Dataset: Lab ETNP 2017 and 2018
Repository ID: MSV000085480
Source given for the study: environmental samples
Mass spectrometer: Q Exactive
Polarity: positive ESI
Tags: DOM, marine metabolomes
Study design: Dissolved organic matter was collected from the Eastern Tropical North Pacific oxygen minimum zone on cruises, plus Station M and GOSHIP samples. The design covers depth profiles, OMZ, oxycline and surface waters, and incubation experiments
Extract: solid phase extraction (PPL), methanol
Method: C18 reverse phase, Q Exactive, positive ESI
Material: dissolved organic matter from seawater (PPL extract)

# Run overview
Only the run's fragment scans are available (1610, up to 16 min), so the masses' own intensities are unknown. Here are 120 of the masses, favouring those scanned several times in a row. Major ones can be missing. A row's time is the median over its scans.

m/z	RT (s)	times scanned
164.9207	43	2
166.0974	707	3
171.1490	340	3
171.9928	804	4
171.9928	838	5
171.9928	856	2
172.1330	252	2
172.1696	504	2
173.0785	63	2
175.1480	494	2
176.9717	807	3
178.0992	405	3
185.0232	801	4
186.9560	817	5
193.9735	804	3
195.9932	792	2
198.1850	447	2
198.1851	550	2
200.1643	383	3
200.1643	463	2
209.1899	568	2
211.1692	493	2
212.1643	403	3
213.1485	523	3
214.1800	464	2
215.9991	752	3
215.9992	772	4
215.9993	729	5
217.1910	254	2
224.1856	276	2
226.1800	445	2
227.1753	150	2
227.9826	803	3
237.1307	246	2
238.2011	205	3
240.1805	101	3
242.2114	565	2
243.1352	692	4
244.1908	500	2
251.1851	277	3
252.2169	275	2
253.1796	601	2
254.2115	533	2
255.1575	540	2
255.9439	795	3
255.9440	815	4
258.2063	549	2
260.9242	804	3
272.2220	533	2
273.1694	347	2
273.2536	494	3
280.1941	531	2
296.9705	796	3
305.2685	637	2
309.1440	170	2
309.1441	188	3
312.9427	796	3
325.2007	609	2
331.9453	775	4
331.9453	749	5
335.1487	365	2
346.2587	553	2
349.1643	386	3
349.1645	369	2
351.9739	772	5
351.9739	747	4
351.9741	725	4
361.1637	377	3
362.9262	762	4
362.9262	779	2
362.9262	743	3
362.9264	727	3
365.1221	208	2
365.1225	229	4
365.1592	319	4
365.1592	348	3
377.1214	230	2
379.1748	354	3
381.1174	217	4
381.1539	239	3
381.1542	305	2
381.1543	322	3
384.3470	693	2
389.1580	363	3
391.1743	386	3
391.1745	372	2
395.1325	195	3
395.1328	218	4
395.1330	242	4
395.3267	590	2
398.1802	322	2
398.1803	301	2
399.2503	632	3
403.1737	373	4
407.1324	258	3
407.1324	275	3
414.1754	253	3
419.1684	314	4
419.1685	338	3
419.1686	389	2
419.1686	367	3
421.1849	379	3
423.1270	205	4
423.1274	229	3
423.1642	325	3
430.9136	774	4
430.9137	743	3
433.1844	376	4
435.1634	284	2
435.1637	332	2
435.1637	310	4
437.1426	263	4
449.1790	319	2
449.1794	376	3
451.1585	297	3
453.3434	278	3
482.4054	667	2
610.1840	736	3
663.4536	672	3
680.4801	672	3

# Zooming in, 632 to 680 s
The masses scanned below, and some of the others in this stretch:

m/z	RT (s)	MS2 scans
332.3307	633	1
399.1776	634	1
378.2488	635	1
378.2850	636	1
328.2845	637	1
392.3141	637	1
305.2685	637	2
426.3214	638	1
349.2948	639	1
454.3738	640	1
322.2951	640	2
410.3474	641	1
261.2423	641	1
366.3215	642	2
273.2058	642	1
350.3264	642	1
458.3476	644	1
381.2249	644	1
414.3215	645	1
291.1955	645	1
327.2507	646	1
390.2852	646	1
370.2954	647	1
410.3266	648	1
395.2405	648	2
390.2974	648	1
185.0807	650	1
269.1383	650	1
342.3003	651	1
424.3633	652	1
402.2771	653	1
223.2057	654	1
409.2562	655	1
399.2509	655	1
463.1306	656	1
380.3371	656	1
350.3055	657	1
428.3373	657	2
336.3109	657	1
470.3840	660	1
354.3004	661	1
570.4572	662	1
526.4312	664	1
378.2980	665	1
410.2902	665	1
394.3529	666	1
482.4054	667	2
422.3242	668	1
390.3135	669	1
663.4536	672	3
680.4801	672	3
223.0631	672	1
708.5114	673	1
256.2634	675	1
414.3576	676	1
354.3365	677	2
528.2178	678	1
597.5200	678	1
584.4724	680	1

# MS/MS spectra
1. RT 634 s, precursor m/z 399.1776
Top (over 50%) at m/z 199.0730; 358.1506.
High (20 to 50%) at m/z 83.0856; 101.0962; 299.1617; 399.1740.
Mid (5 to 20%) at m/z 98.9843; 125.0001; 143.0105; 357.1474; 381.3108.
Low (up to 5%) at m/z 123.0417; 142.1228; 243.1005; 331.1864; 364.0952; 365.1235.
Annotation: Tentative composition C21H28NaO6+. This scan alone may not settle the call.

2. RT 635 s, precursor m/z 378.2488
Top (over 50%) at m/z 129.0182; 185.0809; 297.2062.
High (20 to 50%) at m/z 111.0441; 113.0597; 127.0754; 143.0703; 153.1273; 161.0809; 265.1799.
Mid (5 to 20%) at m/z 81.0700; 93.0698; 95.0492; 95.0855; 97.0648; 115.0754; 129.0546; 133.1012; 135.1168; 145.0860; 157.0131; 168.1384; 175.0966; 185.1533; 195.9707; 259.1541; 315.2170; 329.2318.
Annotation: Fragments: 185.0809 C9H13O4+, 129.0182 C5H5O4+. [M+NH4]+ of C18H32O7; best candidate, uncertain: Tributyl citrate, CCCCOC(=O)CC(O)(CC(=O)OCCCC)C(=O)OCCCC. Class: Carboxylic acids and derivatives.
Chance of each structure for C18H32O7 [M+NH4]+:
- Tributyl citrate, CCCCOC(=O)CC(O)(CC(=O)OCCCC)C(=O)OCCCC 0.57
- tris(2-methylpropyl) 2-hydroxypropane-1,2,3-tricarboxylate, CC(C)COC(=O)CC(O)(CC(=O)OCC(C)C)C(=O)OCC(C)C 0.10
- CCCCOC(=O)CC(O)(CC(=O)OCC(C)C)C(=O)OCC(C)C 0.04
- not listed 0.29

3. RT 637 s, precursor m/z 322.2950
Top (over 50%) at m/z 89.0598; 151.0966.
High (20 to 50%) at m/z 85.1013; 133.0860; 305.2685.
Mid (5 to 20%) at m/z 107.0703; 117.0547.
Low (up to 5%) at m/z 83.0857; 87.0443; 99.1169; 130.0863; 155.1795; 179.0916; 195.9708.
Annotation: Assigned product ions: 305.2685 C17H37O4+, 151.0966 C6H15O4+, 117.0547 C5H9O3+, 107.0703 C4H11O3+, 85.1013 C6H13+. Tentatively 2-[2-(2-undecoxyethoxy)ethoxy]ethanol, CCCCCCCCCCCOCCOCCOCCO or a related isomer (C17H36O4, [M+NH4]+). Class: Organooxygen compounds.

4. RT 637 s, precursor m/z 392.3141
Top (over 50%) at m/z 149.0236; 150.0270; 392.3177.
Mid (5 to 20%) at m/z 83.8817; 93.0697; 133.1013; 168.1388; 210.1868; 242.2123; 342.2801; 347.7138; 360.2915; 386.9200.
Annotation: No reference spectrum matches. No confident formula. Low-mass fragments fit 168.1388 C10H18NO+, 133.1013 C10H13+, 93.0697 C7H9+.

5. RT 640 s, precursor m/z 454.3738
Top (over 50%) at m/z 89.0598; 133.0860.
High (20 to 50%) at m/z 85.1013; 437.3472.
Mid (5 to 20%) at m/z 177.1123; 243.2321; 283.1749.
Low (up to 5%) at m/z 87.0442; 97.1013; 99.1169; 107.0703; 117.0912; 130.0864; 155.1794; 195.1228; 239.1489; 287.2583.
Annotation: Fragment formulas: 437.3472 C23H49O7+, 283.1749 C12H27O7+, 177.1123 C8H17O4+, 133.0860 C6H13O3+, 89.0598 C4H9O2+, 85.1013 C6H13+. Tentatively CCCCCCCCCCCOCCOCCOCCOCCOCCOCCO or a related isomer (C23H48O7, [M+NH4]+). Class: Organooxygen compounds.

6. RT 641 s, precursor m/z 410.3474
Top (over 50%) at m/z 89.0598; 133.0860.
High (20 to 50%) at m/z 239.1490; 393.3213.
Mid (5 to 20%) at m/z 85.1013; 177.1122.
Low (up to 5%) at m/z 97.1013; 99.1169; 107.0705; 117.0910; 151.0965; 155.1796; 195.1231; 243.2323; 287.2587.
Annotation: Assigned product ions: 393.3213 C21H45O6+, 239.1490 C10H23O6+, 151.0965 C6H15O4+, 85.1013 C6H13+. Tentatively 2-[2-[2-[2-(2-undecoxyethoxy)ethoxy]ethoxy]ethoxy]ethanol, CCCCCCCCCCCOCCOCCOCCOCCOCCO or a related isomer (C21H44O6, [M+NH4]+). Class: Organooxygen compounds.

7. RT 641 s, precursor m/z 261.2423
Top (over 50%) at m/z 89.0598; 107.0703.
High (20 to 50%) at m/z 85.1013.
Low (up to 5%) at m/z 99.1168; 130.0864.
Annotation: Fragments: 107.0703 C4H11O3+, 85.1013 C6H13+. [M+H]+ of C15H32O3; probably 2-(2-undecoxyethoxy)ethanol, CCCCCCCCCCCOCCOCCO or a near isomer. Class: Organooxygen compounds.

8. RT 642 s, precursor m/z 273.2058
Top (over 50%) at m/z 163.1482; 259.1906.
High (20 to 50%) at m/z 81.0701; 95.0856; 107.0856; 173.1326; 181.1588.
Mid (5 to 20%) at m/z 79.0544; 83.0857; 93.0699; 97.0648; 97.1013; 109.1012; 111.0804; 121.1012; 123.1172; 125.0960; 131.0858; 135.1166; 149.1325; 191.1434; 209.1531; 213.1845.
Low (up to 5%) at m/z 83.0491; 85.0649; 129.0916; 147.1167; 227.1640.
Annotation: Fragment formulas: 259.1906 C14H27O4+, 181.1588 C12H21O+, 173.1326 C13H17+, 163.1482 C12H19+. C15H29O4+; most likely C15H28O4 as [M+H]+. No structure assigned. Class: Fatty Acyls.
Chance of each structure for C15H28O4 [M+H]+:
- Dimethyl brassylate, COC(=O)CCCCCCCCCCCC(=O)OC 0.15
- not listed 0.85

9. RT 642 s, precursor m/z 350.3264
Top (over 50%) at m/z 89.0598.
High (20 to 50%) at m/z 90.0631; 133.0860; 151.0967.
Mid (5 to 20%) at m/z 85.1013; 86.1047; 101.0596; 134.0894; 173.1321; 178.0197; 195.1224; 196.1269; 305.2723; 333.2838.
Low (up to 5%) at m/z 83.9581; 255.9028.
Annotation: Assigned product ions: 151.0967 C6H15O4+, 101.0596 C5H9O2+, 85.1013 C6H13+. C19H44NO4+; most likely C19H40O4 as [M+NH4]+. No structure assigned. Class: Organooxygen compounds.
Chance of each structure for C19H40O4 [M+NH4]+:
- 2-[2-(2-tridecoxyethoxy)ethoxy]ethanol, CCCCCCCCCCCCCOCCOCCOCCO 0.45
- not listed 0.55

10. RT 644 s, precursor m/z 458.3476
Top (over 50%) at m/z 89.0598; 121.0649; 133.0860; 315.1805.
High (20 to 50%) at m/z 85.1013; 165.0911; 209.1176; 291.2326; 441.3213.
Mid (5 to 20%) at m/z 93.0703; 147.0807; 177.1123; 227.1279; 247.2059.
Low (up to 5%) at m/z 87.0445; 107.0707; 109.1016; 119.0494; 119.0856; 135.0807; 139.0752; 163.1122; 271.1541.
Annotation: Fragment formulas: 315.1805 C16H27O6+, 165.0911 C10H13O2+, 121.0649 C8H9O+. C25H48NO6+; most likely C25H44O6 as [M+NH4]+. No structure assigned. Class: Benzene and substituted derivatives.
Chance of each structure for C25H44O6 [M+NH4]+:
- CCCCCCC(C)(C)c1ccc(OCCOCCOCCOCCOCCO)cc1 0.28
- CCCCCCCCCc1ccc(OCCOCCOCCOCCOCCO)cc1 0.14
- not listed 0.58

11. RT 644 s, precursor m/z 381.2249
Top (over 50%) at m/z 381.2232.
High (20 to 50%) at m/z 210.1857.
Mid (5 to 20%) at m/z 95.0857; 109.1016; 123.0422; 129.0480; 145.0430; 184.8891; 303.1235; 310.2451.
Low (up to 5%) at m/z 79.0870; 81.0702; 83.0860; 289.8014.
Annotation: Ion formula C19H34NaO6+; adduct and structure open. Another ion of the same compound would help confirm this.

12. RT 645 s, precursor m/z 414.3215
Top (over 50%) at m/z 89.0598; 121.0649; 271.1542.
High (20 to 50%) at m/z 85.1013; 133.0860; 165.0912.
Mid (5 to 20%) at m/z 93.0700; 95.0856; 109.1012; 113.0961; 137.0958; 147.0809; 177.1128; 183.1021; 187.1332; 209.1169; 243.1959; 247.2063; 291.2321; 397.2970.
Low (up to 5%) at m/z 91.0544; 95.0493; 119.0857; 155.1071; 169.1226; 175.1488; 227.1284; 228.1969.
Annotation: Fragments: 271.1542 C14H23O5+, 121.0649 C8H9O+. C23H44NO5+; most likely C23H40O5 as [M+NH4]+. No structure assigned.

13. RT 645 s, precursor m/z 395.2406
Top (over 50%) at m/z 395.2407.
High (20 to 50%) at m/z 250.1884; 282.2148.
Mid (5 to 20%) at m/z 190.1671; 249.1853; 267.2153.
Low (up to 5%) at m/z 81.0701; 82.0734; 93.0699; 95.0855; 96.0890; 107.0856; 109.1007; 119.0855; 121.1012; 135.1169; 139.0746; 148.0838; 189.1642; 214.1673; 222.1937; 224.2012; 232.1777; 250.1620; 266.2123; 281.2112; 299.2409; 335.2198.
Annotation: Tentative composition C20H36NaO6+. This scan alone may not settle the call.

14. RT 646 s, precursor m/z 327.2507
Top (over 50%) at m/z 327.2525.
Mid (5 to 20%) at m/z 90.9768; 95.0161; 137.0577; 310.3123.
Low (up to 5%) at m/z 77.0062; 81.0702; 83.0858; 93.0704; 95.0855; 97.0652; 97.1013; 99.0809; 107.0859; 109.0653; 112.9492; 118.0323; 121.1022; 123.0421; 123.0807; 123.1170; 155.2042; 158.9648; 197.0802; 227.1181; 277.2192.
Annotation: Ion formula C17H36NaO4+; adduct and structure open. Another ion of the same compound would help confirm this.

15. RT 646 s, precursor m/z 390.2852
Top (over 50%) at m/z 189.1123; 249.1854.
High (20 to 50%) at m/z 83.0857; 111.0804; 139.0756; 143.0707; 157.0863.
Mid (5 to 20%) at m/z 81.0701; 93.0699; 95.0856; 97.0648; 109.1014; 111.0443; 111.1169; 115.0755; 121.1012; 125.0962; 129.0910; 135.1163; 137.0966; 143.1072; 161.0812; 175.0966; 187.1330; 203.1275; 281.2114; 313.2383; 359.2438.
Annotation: Peaks explained: 189.1123 C9H17O4+, 111.0804 C7H11O+, 83.0857 C6H11+. C20H40NO6+; most likely C20H36O6 as [M+NH4]+. No structure assigned.

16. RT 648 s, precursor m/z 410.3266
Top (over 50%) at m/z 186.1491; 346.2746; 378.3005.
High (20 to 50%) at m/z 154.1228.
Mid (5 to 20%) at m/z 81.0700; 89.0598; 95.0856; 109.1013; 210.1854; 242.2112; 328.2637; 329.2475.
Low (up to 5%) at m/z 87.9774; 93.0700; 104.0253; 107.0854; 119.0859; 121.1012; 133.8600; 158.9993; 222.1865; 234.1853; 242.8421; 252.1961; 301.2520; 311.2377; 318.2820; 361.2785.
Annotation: Fragment formulas: 378.3005 C23H40NO3+, 346.2746 C22H36NO2+, 329.2475 C22H33O2+, 328.2637 C22H34NO+, 186.1491 C10H20NO2+, 154.1228 C9H16NO+. Ion formula C24H44NO4+; adduct and structure open.

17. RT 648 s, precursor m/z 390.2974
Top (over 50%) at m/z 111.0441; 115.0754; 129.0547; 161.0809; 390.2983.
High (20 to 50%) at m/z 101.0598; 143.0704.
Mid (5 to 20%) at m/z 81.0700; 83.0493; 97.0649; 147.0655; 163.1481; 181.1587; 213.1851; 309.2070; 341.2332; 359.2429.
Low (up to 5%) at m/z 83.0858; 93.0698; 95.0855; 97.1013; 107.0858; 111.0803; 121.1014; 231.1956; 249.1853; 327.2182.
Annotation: Tentative composition C22H41NNaO3+. Another ion of the same compound would help confirm this.

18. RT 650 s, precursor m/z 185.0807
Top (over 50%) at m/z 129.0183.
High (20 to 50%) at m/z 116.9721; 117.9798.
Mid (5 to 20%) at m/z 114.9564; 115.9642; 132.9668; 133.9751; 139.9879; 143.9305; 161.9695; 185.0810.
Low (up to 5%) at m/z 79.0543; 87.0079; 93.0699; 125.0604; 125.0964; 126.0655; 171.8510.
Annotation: Ion formula C9H13O4+; adduct and structure open. Possibly formed in the source. Much of the strong signal is not assigned to this ion.

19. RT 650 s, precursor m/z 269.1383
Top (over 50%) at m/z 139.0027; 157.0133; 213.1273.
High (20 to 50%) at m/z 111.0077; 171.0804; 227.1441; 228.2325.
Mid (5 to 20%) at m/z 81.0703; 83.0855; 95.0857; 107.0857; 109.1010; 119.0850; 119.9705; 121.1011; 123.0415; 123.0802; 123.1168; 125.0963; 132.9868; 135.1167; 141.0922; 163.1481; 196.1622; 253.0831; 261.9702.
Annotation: Assigned ions: 171.0804 C12H11O+, 157.0133 C6H5O5+, 111.0077 C5H3O3+, 109.1010 C8H13+, 95.0857 C7H11+, 83.0855 C6H11+. Tentative composition C14H21O5+.

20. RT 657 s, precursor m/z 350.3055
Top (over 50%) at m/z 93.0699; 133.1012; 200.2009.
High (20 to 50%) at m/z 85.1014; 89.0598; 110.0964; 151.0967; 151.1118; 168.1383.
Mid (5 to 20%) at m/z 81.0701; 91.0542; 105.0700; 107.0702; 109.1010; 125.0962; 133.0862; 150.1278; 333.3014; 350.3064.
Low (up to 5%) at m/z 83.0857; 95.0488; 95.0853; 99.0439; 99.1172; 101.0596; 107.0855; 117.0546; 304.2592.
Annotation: Fragment formulas: 200.2009 C12H26NO+, 168.1383 C10H18NO+, 151.1118 C10H15O+, 133.1012 C10H13+, 110.0964 C7H12N+, 93.0699 C7H9+. Ion formula C22H40NO2+; adduct and structure open.

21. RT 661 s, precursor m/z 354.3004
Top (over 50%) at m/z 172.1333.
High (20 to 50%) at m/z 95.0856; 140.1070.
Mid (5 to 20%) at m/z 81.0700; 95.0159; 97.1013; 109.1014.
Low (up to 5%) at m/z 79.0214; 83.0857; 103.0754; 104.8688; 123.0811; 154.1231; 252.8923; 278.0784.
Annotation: Assigned ions: 172.1333 C9H18NO2+, 140.1070 C8H14NO+, 109.1014 C8H13+, 97.1013 C7H13+, 95.0856 C7H11+, 81.0700 C6H9+. C21H40NO3+; most likely C21H39NO3 as [M+H]+. No structure assigned.

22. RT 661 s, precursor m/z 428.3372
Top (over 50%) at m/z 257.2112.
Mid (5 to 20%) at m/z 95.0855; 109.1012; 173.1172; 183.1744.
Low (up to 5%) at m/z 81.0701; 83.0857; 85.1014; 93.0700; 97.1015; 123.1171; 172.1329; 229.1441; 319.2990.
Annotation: C24H46NO5+; most likely C24H42O5 as [M+NH4]+. No structure assigned. This scan alone may not settle the call.

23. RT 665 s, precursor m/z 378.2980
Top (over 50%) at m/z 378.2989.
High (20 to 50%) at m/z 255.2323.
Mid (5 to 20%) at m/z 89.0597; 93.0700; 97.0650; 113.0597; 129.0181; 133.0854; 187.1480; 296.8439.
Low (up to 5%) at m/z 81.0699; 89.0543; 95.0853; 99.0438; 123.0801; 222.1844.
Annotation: Tentative composition C21H41NNaO3+. Another ion of the same compound would help confirm this.

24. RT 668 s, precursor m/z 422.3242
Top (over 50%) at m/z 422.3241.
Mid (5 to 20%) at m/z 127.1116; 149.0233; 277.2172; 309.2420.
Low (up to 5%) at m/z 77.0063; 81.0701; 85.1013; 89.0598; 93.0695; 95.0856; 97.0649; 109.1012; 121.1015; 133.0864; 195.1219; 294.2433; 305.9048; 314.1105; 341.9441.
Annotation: Ion formula C23H45NNaO4+; adduct and structure open. Another ion of the same compound would help confirm this.

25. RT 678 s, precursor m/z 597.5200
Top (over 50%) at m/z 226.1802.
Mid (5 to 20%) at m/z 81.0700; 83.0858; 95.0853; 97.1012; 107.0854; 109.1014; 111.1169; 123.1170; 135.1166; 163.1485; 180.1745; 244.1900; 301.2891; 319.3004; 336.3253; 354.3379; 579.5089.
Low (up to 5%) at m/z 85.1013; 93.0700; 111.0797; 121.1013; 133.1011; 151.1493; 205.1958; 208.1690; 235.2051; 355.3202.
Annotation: Fragment formulas: 336.3253 C22H42NO+, 226.1802 C13H24NO2+, 83.0858 C6H11+. Tentative composition C35H69N2O5+.

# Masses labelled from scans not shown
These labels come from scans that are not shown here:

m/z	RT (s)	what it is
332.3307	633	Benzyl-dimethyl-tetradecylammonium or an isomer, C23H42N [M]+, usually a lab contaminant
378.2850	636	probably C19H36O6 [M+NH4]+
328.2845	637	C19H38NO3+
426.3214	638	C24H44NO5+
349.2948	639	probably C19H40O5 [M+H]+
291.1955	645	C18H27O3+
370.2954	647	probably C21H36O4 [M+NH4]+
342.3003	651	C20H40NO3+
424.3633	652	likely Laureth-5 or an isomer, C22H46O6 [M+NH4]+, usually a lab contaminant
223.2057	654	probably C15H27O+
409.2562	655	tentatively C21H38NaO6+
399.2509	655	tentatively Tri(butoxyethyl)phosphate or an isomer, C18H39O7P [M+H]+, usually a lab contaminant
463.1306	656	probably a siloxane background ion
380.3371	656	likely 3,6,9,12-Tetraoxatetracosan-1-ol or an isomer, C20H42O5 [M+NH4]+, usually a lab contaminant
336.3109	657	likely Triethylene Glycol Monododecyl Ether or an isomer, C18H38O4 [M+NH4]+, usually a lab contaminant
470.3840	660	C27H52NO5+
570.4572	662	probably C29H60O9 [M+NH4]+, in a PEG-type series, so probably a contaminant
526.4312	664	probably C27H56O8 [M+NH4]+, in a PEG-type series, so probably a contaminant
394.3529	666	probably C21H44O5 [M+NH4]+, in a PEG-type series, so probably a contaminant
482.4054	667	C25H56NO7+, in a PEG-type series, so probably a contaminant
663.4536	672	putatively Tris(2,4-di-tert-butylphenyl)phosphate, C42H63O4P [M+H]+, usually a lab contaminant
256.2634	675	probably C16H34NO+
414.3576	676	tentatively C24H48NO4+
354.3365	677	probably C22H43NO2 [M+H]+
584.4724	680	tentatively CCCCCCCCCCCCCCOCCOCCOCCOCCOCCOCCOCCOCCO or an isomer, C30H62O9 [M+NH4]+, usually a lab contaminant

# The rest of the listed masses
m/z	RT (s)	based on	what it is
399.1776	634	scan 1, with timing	tentatively C21H28NaO6+, though it may just be [M+K]+ of the molecule that gives 378.2488 (tentatively Tributyl citrate), usually a lab contaminant
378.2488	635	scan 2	tentatively Tributyl citrate, C18H32O7 [M+NH4]+, usually a lab contaminant
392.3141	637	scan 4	unknown
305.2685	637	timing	probably [M+H]+ of the molecule that gives 322.2951 (tentatively 2-[2-(2-undecoxyethoxy)ethoxy]ethanol or an isomer), usually a lab contaminant
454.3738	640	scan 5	tentatively CCCCCCCCCCCOCCOCCOCCOCCOCCOCCO or an isomer, C23H48O7 [M+NH4]+, usually a lab contaminant
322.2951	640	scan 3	tentatively 2-[2-(2-undecoxyethoxy)ethoxy]ethanol or an isomer, C17H36O4 [M+NH4]+, usually a lab contaminant
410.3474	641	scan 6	tentatively 2-[2-[2-[2-(2-undecoxyethoxy)ethoxy]ethoxy]ethoxy]ethanol or an isomer, C21H44O6 [M+NH4]+, usually a lab contaminant
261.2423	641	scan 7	likely 2-(2-undecoxyethoxy)ethanol or an isomer, C15H32O3 [M+H]+, usually a lab contaminant
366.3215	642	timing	probably [M+NH4]+ of the molecule that gives 349.2948 (C19H40O5)
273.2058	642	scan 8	probably C15H28O4 [M+H]+
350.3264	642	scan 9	probably C19H40O4 [M+NH4]+, in a PEG-type series, so probably a contaminant
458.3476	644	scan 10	probably C25H44O6 [M+NH4]+
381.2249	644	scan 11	probably C19H34NaO6+
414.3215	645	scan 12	probably C23H40O5 [M+NH4]+
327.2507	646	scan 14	probably C17H36NaO4+
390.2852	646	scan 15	probably C20H36O6 [M+NH4]+
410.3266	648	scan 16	C24H44NO4+
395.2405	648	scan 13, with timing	probably [M+Na]+ of the molecule that gives 390.2852 (C20H36O6)
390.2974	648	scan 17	tentatively C22H41NNaO3+
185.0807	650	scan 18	probably C9H13O4+ (the spectrum may be mixed)
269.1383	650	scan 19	tentatively C14H21O5+
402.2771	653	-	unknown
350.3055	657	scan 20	C22H40NO2+
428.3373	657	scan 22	probably C24H42O5 [M+NH4]+
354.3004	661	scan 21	probably C21H39NO3 [M+H]+
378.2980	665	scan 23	tentatively C21H41NNaO3+
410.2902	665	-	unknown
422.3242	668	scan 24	probably C23H45NNaO4+
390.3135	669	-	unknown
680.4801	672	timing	probably [M+NH4]+ of the molecule that gives 663.4536 (putatively Tris(2,4-di-tert-butylphenyl)phosphate), usually a lab contaminant
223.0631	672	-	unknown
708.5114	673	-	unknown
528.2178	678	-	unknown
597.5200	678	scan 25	tentatively C35H69N2O5+

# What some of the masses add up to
- At 639 s, 2 masses probably come from one molecule, C19H40O5: 349.2948 [M+H]+ and 366.3215 [M+NH4]+.
- At 640 s, 2 masses probably come from one molecule, tentatively 2-[2-(2-undecoxyethoxy)ethoxy]ethanol or an isomer (C17H36O4), usually a lab contaminant: 322.2951 [M+NH4]+ and 305.2685 [M+H]+.
- At 646 s, 2 masses probably come from one molecule, C20H36O6: 390.2852 [M+NH4]+ and 395.2405 [M+Na]+.
- At 672 s, 2 masses probably come from one molecule, putatively Tris(2,4-di-tert-butylphenyl)phosphate (C42H63O4P), usually a lab contaminant: 663.4536 [M+H]+ and 680.4801 [M+NH4]+.